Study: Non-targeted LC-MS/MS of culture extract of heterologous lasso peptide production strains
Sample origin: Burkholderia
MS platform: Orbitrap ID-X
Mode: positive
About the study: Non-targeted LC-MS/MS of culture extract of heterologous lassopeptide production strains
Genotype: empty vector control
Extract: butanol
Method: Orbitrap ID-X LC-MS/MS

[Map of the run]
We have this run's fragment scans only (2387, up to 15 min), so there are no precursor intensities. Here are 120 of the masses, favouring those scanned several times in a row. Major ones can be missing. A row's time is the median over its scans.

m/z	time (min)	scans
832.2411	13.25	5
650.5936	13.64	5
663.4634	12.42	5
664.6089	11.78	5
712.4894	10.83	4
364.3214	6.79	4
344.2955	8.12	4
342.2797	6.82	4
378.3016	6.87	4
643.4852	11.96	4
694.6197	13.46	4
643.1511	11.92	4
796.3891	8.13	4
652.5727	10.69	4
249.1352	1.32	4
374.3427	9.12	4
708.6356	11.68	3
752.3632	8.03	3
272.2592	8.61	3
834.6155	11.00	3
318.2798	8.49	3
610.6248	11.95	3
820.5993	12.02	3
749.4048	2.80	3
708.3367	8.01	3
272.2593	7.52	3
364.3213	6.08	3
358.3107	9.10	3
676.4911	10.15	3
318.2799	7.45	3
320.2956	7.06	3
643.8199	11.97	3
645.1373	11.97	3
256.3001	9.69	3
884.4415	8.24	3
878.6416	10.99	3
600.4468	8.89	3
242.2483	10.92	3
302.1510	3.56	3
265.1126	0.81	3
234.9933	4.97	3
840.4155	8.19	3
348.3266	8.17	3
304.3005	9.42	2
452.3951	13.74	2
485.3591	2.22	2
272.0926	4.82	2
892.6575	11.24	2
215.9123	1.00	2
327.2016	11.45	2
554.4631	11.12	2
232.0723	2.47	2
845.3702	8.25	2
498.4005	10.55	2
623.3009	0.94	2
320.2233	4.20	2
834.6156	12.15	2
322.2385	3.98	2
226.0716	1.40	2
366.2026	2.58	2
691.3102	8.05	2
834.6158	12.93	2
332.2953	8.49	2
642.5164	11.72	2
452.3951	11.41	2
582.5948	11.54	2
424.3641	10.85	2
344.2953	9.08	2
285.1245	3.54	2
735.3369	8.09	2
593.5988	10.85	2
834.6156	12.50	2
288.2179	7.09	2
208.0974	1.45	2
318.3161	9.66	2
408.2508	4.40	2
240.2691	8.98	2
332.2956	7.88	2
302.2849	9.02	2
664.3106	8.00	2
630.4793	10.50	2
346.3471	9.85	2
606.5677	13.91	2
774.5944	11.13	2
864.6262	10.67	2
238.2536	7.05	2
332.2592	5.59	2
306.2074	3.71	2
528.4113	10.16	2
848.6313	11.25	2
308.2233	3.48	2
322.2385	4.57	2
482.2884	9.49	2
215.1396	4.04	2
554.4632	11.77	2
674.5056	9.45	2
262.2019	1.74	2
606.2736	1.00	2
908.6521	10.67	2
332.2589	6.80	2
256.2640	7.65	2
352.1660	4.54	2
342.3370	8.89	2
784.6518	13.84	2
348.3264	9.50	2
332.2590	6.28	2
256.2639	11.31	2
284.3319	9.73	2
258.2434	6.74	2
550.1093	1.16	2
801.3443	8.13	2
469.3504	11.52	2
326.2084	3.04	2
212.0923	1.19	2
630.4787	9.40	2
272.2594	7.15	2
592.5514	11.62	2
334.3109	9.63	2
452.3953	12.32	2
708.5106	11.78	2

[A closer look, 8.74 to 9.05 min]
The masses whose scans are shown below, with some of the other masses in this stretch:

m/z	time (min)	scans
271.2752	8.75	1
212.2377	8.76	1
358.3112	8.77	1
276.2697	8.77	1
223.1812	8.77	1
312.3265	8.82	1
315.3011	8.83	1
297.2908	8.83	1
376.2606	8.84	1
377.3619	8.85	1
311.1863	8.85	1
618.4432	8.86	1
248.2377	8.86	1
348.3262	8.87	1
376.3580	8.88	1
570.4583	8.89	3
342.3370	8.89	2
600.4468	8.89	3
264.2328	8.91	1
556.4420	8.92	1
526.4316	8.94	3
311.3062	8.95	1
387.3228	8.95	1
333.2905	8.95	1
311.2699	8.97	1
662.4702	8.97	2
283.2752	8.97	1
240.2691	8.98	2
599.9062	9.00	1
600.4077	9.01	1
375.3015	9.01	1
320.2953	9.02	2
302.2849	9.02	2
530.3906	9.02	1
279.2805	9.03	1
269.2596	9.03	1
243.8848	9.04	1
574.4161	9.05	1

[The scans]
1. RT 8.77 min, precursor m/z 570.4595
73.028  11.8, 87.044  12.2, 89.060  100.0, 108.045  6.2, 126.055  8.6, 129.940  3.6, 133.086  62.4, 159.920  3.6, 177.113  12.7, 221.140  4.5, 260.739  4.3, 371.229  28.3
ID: Likely formula C29H60O9 ([M+NH4]+, ion C29H64NO9+). Estimated probability 0.94.
Structure candidates for C29H60O9 [M+NH4]+, most likely first: 26% CCCCCCCCCCCC(C)OCCOCCOCCOCCOCCOCCOCCOCCO; 14% CCCCCCCCCCCCCOCCOCCOCCOCCOCCOCCOCCOCCO; 4% CCCCCCCCCCC(CC)OCCOCCOCCOCCOCCOCCOCCOCCO (in silico); 3% CCCCCCC(CCCCCC)OCCOCCOCCOCCOCCOCCOCCOCCO (in silico); 53% not listed
Peak formulas, by exact mass: m/z 73.028 C3H5O2+; m/z 87.044 C4H7O2+; m/z 89.060 C4H9O2+; m/z 133.086 C6H13O3+; m/z 177.113 C8H17O4+

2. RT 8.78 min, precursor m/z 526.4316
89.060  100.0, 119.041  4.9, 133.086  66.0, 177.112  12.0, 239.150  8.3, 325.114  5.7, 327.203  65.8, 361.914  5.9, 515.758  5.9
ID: Likely formula C27H56O8 ([M+NH4]+, ion C27H60NO8+). Estimated probability 0.98.
Structure candidates for C27H56O8 [M+NH4]+, most likely first: 19% CCCCCCCCCCCCCOCCOCCOCCOCCOCCOCCOCCO; 10% CCCCCCCCCCCC(C)OCCOCCOCCOCCOCCOCCOCCO (in silico); 71% not listed

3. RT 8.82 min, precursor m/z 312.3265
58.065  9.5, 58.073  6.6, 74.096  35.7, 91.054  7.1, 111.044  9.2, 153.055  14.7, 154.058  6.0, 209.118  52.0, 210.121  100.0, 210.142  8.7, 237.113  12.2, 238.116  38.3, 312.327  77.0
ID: Tentative composition C20H42NO+. Some main peaks are unassigned, so the spectrum may be mixed.

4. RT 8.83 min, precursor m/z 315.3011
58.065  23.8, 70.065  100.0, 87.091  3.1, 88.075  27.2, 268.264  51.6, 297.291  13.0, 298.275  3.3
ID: Likely formula C18H38N2O2 ([M+H]+, ion C18H39N2O2+). Estimated probability 0.99.
Peak formulas, by exact mass: m/z 58.065 C3H8N+; m/z 70.065 C4H8N+; m/z 88.075 C4H10NO+; m/z 268.264 C17H34NO+ (CH5NO lost); m/z 297.291 C18H37N2O+ (H2O lost)

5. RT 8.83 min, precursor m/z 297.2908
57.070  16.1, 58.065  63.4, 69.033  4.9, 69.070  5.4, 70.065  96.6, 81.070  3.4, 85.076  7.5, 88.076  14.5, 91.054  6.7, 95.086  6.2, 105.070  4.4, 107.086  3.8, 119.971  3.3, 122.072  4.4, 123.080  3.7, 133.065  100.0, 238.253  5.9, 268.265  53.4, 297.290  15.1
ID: Appears at about the same time as scan 4, and together they fit one molecule, C18H38N2O2, as [M+H]+ there and [M+H-H2O]+ here. That would make the ion C18H37N2O+.
Peak formulas, by exact mass: m/z 57.070 C4H9+; m/z 58.065 C3H8N+; m/z 69.033 C4H5O+; m/z 69.070 C5H9+; m/z 70.065 C4H8N+; m/z 85.076 C4H9N2+; m/z 88.076 C4H10NO+; m/z 91.054 C7H7+; m/z 95.086 C7H11+; m/z 105.070 C8H9+; m/z 238.253 C16H32N+ (C2H5NO lost); m/z 297.290 C18H37N2O+ precursor

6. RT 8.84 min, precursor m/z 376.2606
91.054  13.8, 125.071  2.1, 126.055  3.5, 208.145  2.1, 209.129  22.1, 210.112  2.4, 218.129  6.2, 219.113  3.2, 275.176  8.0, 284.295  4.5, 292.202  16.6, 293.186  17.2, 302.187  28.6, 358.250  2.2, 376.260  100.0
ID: Tentatively CC(C)(C)C(=O)Nc1cc(NC(=O)C(C)(C)C)cc(NC(=O)C(C)(C)C)c1 (C21H33N3O3, [M+H]+). Estimated probability 0.69.
Structure candidates for C21H33N3O3 [M+H]+, most likely first: 69% CC(C)(C)C(=O)Nc1cc(NC(=O)C(C)(C)C)cc(NC(=O)C(C)(C)C)c1; 31% not listed
Peak formulas, by exact mass: m/z 91.054 C7H7+; m/z 125.071 C6H9N2O+; m/z 126.055 C6H8NO2+; m/z 208.145 C11H18N3O+; m/z 209.129 C11H17N2O2+; m/z 210.112 C11H16NO3+; m/z 218.129 C12H16N3O+; m/z 219.113 C12H15N2O2+; m/z 275.176 C16H23N2O2+; m/z 292.202 C16H26N3O2+ (C5H8O lost); m/z 293.186 C16H25N2O3+ (C5H9N lost); m/z 302.187 C17H24N3O2+ (C4H10O lost); m/z 358.250 C21H32N3O2+ (H2O lost); m/z 376.260 C21H34N3O3+ precursor

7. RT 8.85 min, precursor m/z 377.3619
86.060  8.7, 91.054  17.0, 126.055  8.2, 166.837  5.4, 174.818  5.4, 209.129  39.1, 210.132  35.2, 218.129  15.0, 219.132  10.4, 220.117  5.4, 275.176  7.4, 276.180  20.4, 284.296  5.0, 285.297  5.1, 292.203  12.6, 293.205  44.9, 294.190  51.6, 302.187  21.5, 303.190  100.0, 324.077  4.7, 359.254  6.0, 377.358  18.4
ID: Tentative composition C25H46NO+. The selected precursor is its M+1 isotope peak.

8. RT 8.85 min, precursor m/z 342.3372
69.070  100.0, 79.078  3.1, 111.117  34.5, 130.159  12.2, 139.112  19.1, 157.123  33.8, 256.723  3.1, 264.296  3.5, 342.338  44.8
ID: Best formula C21H43NO2 as [M+H]+; not identified further.
Peak formulas, by exact mass: m/z 69.070 C5H9+; m/z 111.117 C8H15+; m/z 130.159 C8H20N+; m/z 139.112 C9H15O+; m/z 157.123 C9H17O2+; m/z 342.338 C21H44NO2+ precursor

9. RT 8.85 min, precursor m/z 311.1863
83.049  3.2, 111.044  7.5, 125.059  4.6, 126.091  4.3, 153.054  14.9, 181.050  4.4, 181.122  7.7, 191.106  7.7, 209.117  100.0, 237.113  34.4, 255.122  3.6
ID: Likely formula C17H26O5 ([M+H]+, ion C17H27O5+). Estimated probability 0.89.
Peak formulas, by exact mass: m/z 111.044 C6H7O2+; m/z 125.059 C7H9O2+; m/z 153.054 C8H9O3+; m/z 181.050 C9H9O4+; m/z 181.122 C11H17O2+; m/z 191.106 C12H15O2+; m/z 209.117 C12H17O3+; m/z 237.113 C13H17O4+ (C4H10O lost)

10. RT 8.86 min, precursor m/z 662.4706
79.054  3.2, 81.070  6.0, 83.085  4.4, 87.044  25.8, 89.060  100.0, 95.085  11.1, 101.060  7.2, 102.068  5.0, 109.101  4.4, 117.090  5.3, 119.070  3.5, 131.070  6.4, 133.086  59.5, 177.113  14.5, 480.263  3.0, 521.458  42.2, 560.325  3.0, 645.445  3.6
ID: Tentative composition C31H68NO13+. A better scan would help confirm this. Estimated probability 0.78.
Structure candidates for C31H64O13 [M+NH4]+, most likely first: 14% CCCCCCCOCCOCCOCCOCCOCCOCCOCCOCCOCCOCCOCCOCCO; 5% CC(CO)OCC(C)OCC(C)OCC(C)OCC(C)OCC(C)OCC(C)OCCOCCOCCOCCOCCO (in silico); 81% not listed
Peak formulas, by exact mass: m/z 81.070 C6H9+; m/z 83.085 C6H11+; m/z 87.044 C4H7O2+; m/z 89.060 C4H9O2+; m/z 95.085 C7H11+; m/z 101.060 C5H9O2+; m/z 109.101 C8H13+; m/z 117.090 C6H13O2+; m/z 131.070 C6H11O3+; m/z 133.086 C6H13O3+; m/z 177.113 C8H17O4+

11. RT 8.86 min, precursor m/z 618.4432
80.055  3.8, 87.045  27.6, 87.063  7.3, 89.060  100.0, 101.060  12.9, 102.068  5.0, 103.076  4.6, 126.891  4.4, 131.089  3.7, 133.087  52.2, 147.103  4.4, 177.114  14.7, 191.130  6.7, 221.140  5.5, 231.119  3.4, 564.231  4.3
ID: Likely formula C29H60O12 ([M+NH4]+, ion C29H64NO12+). Estimated probability 0.85.
Structure candidates for C29H60O12 [M+NH4]+, most likely first: 10% CC(CO)OCC(C)OCC(C)OCC(C)OCC(C)OCC(C)OCC(C)OCCOCCOCCOCCO (in silico); 90% not listed
Peak formulas, by exact mass: m/z 87.045 C4H7O2+; m/z 89.060 C4H9O2+; m/z 101.060 C5H9O2+; m/z 103.076 C5H11O2+; m/z 177.114 C11H15NO+•

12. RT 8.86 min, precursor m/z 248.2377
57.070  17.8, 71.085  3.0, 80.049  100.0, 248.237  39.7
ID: Likely 1-dodecylpyridin-1-ium, CCCCCCCCCCCC[n+]1ccccc1 or a close isomer (C17H30N, [M]+). Estimated probability 0.74.
Peak formulas, by exact mass: m/z 57.070 C4H9+; m/z 80.049 C5H6N+; m/z 248.237 C17H30N+ precursor

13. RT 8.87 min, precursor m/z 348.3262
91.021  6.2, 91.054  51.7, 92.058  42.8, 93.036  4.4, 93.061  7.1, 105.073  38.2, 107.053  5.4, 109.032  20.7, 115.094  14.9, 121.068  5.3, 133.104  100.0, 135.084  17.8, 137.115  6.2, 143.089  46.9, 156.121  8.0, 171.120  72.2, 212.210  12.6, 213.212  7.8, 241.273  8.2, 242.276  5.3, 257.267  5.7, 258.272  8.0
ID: The ion is C23H42NO+. A better scan would help confirm this. Some main peaks are unassigned, so the spectrum may be mixed.

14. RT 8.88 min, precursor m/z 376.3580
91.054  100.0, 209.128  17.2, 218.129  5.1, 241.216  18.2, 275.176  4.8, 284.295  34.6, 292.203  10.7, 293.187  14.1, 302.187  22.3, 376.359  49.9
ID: The ion is C25H46NO+. Estimated probability 1.00.
Structure candidates for C25H46NO [M]+, most likely first: 12% benzyl-(2-hydroxyhexadecyl)-dimethylazanium, CCCCCCCCCCCCCCC(O)C[N+](C)(C)Cc1ccccc1; 9% C[N+](C)(CCCCCCCCCCCCCCCCO)Cc1ccccc1 (in silico); 79% not listed
Peak formulas, by exact mass: m/z 91.054 C7H7+; m/z 284.295 C18H38NO+ (C7H8 lost); m/z 376.359 C25H46NO+ precursor

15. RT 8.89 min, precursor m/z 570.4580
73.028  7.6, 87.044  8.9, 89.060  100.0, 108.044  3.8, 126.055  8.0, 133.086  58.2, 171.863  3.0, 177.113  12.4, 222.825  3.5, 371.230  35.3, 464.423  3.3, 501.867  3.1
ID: Likely formula C29H60O9 ([M+NH4]+, ion C29H64NO9+). Estimated probability 0.94. Likely class: Organooxygen compounds.
Structure candidates for C29H60O9 [M+NH4]+, most likely first: 26% CCCCCCCCCCCC(C)OCCOCCOCCOCCOCCOCCOCCOCCO; 14% CCCCCCCCCCCCCOCCOCCOCCOCCOCCOCCOCCOCCO; 4% CCCCCCCCCCC(CC)OCCOCCOCCOCCOCCOCCOCCOCCO (in silico); 3% CCCCCCC(CCCCCC)OCCOCCOCCOCCOCCOCCOCCOCCO (in silico); 53% not listed
Peak formulas, by exact mass: m/z 73.028 C3H5O2+; m/z 87.044 C4H7O2+; m/z 89.060 C4H9O2+; m/z 133.086 C6H13O3+; m/z 177.113 C8H17O4+

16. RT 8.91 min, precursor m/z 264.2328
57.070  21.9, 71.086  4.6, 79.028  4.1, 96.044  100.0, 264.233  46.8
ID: The ion is C17H30NO+. Estimated probability 0.99.
Structure candidates, most likely first: 48% 1-dodecylpyridin-1-ium-3-ol, CCCCCCCCCCCC[n+]1cccc(O)c1 as [M]+; 12% 2-dodecoxypyridine, CCCCCCCCCCCCOc1ccccn1 as [M+H]+; 4% 1-dodecylpyridin-2-one, CCCCCCCCCCCCn1ccccc1=O as [M+H]+; 3% 4-dodecoxypyridine, CCCCCCCCCCCCOc1ccncc1 as [M+H]+; 33% not listed
Peak formulas, by exact mass: m/z 57.070 C4H9+; m/z 71.086 C5H11+; m/z 96.044 C5H6NO+; m/z 264.233 C17H30NO+ precursor

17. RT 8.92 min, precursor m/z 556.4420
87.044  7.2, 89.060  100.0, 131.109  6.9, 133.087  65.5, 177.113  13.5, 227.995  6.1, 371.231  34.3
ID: Likely formula C28H58O9 ([M+NH4]+, ion C28H62NO9+). A better scan would help confirm this. Estimated probability 0.84.
Structure candidates for C28H58O9 [M+NH4]+, most likely first: 47% Octaethylene glycol monododecyl ether, CCCCCCCCCCCCOCCOCCOCCOCCOCCOCCOCCOCCO; 3% CCCCCCCCCCC(C)OCCOCCOCCOCCOCCOCCOCCOCCO (in silico); 50% not listed
Peak formulas, by exact mass: m/z 87.044 C4H7O2+; m/z 89.060 C4H9O2+; m/z 133.087 C6H13O3+

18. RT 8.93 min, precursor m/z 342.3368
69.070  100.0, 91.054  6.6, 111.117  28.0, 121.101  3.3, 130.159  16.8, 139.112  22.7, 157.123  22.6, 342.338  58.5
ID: Ranked ion formulas (unconfirmed): C21H44NO2+ 0.89. The first would be C21H43NO2 as [M+H]+. Under C21H44NO2+: assigned product ions: 157.123 C9H17O2+, 139.112 C9H15O+, 130.159 C8H20N+, 111.117 C8H15+, 91.054 C7H7+, 69.070 C5H9+. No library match.

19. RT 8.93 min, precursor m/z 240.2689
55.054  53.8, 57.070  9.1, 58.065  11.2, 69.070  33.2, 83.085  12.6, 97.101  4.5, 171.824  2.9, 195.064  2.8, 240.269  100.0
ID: Likely formula C16H33N ([M+H]+, ion C16H34N+). Estimated probability 0.88.
Structure candidates for C16H33N [M+H]+, most likely first: 36% 2-decyl-6-methylpiperidine, CCCCCCCCCCC1CCCC(C)N1; 9% hexadec-7-en-1-amine, CCCCCCCCC=CCCCCCCN; 55% not listed
Peak formulas, by exact mass: m/z 55.054 C4H7+; m/z 57.070 C4H9+; m/z 58.065 C3H8N+; m/z 69.070 C5H9+; m/z 83.085 C6H11+; m/z 97.101 C7H13+; m/z 240.269 C16H34N+ precursor

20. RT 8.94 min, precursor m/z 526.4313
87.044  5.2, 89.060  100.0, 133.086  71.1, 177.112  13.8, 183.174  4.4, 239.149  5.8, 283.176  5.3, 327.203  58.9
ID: Likely formula C27H56O8 ([M+NH4]+, ion C27H60NO8+). Estimated probability 0.99.
Structure candidates for C27H56O8 [M+NH4]+, most likely first: 19% CCCCCCCCCCCCCOCCOCCOCCOCCOCCOCCOCCO; 10% CCCCCCCCCCCC(C)OCCOCCOCCOCCOCCOCCOCCO (in silico); 71% not listed
Peak formulas, by exact mass: m/z 87.044 C4H7O2+; m/z 183.174 C12H23O+; m/z 239.149 C10H23O6+

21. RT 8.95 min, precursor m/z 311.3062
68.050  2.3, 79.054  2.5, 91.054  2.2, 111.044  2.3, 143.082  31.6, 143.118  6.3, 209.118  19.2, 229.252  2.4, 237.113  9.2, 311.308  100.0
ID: Low-mass fragments fit 143.118 C7H15N2O+, 111.044 C6H7O2+, 91.054 C7H7+, 79.054 C6H7+, 68.050 C4H6N+. Formula: undetermined. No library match.

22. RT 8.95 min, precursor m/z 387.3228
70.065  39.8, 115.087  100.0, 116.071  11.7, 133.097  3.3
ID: Formula C21H42N2O4, ion [M+H]+. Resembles 3-hydroxyhexadecanoyl ornithine (CCCCCCCCCCCCCC(O)CC(=O)NC(CCCN)C(=O)O) but not peak for peak; possibly an isomer. Branching and double-bond position are not determined by this spectrum.
Peak formulas, by exact mass: m/z 70.065 C4H8N+; m/z 115.087 C5H11N2O+; m/z 116.071 C5H10NO2+; m/z 133.097 C5H13N2O2+

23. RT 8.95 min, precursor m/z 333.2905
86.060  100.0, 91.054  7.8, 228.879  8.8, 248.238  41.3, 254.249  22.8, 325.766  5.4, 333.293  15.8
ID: Low-mass fragments fit 91.054 C7H7+, 86.060 C4H8NO+. Formula: undetermined. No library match.

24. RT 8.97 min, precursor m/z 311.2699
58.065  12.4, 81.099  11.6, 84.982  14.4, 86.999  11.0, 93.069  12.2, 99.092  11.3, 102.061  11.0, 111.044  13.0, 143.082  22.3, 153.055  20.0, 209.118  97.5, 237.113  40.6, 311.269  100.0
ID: Low-mass fragments fit 111.044 C6H7O2+, 99.092 C5H11N2+, 58.065 C3H8N+. Formula: undetermined. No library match.

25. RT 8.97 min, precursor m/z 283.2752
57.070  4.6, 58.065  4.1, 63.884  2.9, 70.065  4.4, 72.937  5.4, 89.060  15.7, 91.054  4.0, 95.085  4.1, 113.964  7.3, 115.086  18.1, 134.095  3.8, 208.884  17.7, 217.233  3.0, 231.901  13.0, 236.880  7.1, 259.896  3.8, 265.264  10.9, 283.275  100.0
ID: Tentative composition C17H35N2O+. A better scan would help confirm this.

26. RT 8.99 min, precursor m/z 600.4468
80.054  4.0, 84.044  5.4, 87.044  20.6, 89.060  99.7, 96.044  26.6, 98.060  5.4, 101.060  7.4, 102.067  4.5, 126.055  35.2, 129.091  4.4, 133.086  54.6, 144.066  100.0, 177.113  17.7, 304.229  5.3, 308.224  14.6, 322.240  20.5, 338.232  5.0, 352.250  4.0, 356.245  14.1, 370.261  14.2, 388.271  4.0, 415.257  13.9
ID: Low-mass fragments fit 144.066 C6H10NO3+, 133.086 C6H13O3+, 126.055 C6H8NO2+, 101.060 C5H9O2+, 98.060 C5H8NO+, 96.044 C5H6NO+, 89.060 C4H9O2+, 87.044 C4H7O2+, 84.044 C4H6NO+. Possible markers: 133.086 (polyethylene glycol unit), 89.060 (polyethylene glycol unit). Formula: undetermined. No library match.

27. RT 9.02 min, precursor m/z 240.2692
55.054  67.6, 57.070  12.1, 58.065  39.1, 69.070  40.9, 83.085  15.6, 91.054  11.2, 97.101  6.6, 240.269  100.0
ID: Likely formula C16H33N ([M+H]+, ion C16H34N+). Estimated probability 0.87.
Structure candidates for C16H33N [M+H]+, most likely first: 36% 2-decyl-6-methylpiperidine, CCCCCCCCCCC1CCCC(C)N1; 9% hexadec-7-en-1-amine, CCCCCCCCC=CCCCCCCN; 55% not listed
Peak formulas, by exact mass: m/z 55.054 C4H7+; m/z 57.070 C4H9+; m/z 58.065 C3H8N+; m/z 69.070 C5H9+; m/z 83.085 C6H11+; m/z 97.101 C7H13+; m/z 240.269 C16H34N+ precursor

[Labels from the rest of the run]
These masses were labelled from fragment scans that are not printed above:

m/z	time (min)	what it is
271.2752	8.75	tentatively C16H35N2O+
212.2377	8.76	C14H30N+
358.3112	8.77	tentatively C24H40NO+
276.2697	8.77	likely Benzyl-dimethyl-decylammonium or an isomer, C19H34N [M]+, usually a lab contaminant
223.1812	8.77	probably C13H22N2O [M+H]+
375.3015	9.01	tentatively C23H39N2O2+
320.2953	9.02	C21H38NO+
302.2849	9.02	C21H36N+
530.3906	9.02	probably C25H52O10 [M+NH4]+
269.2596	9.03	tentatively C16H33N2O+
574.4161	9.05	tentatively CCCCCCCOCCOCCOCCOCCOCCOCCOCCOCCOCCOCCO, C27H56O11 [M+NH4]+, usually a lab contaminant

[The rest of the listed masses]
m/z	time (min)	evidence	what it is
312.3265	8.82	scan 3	tentatively C20H42NO+ (the spectrum may be mixed)
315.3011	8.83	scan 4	probably C18H38N2O2 [M+H]+
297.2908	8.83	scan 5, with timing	probably [M+H-H2O]+ of the molecule that gives 315.3011 (C18H38N2O2)
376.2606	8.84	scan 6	tentatively CC(C)(C)C(=O)Nc1cc(NC(=O)C(C)(C)C)cc(NC(=O)C(C)(C)C)c1, C21H33N3O3 [M+H]+, usually a lab contaminant
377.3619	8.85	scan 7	perhaps an isotope peak of C25H46NO+
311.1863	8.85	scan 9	probably C17H26O5 [M+H]+
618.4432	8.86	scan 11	probably C29H60O12 [M+NH4]+
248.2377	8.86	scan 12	likely 1-dodecylpyridin-1-ium or an isomer, C17H30N [M]+, usually a lab contaminant
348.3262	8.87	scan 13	probably C23H42NO+ (the spectrum may be mixed)
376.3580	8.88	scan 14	C25H46NO+
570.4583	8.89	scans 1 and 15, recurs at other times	probably C29H60O9 [M+NH4]+ (perhaps background, or a peak's tail)
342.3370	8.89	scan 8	probably C21H43NO2 [M+H]+
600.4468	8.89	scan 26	not assigned
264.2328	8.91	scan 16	C17H30NO+
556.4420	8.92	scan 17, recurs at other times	probably C28H58O9 [M+NH4]+ (perhaps background, or a peak's tail)
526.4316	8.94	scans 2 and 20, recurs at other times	probably C27H56O8 [M+NH4]+ (perhaps background, or a peak's tail)
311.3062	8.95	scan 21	not assigned
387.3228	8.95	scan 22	tentatively 3-hydroxyhexadecanoyl ornithine or an isomer, C21H42N2O4 [M+H]+
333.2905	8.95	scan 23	not assigned
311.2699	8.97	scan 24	not assigned
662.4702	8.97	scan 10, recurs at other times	tentatively C31H68NO13+ (perhaps background, or a peak's tail)
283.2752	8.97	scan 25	tentatively C17H35N2O+
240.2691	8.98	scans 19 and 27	probably C16H33N [M+H]+
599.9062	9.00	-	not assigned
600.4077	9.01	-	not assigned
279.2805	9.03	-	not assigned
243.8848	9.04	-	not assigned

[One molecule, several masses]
- At 8.83 min, 2 masses probably come from one molecule, C18H38N2O2: 315.3011 [M+H]+ and 297.2908 [M+H-H2O]+.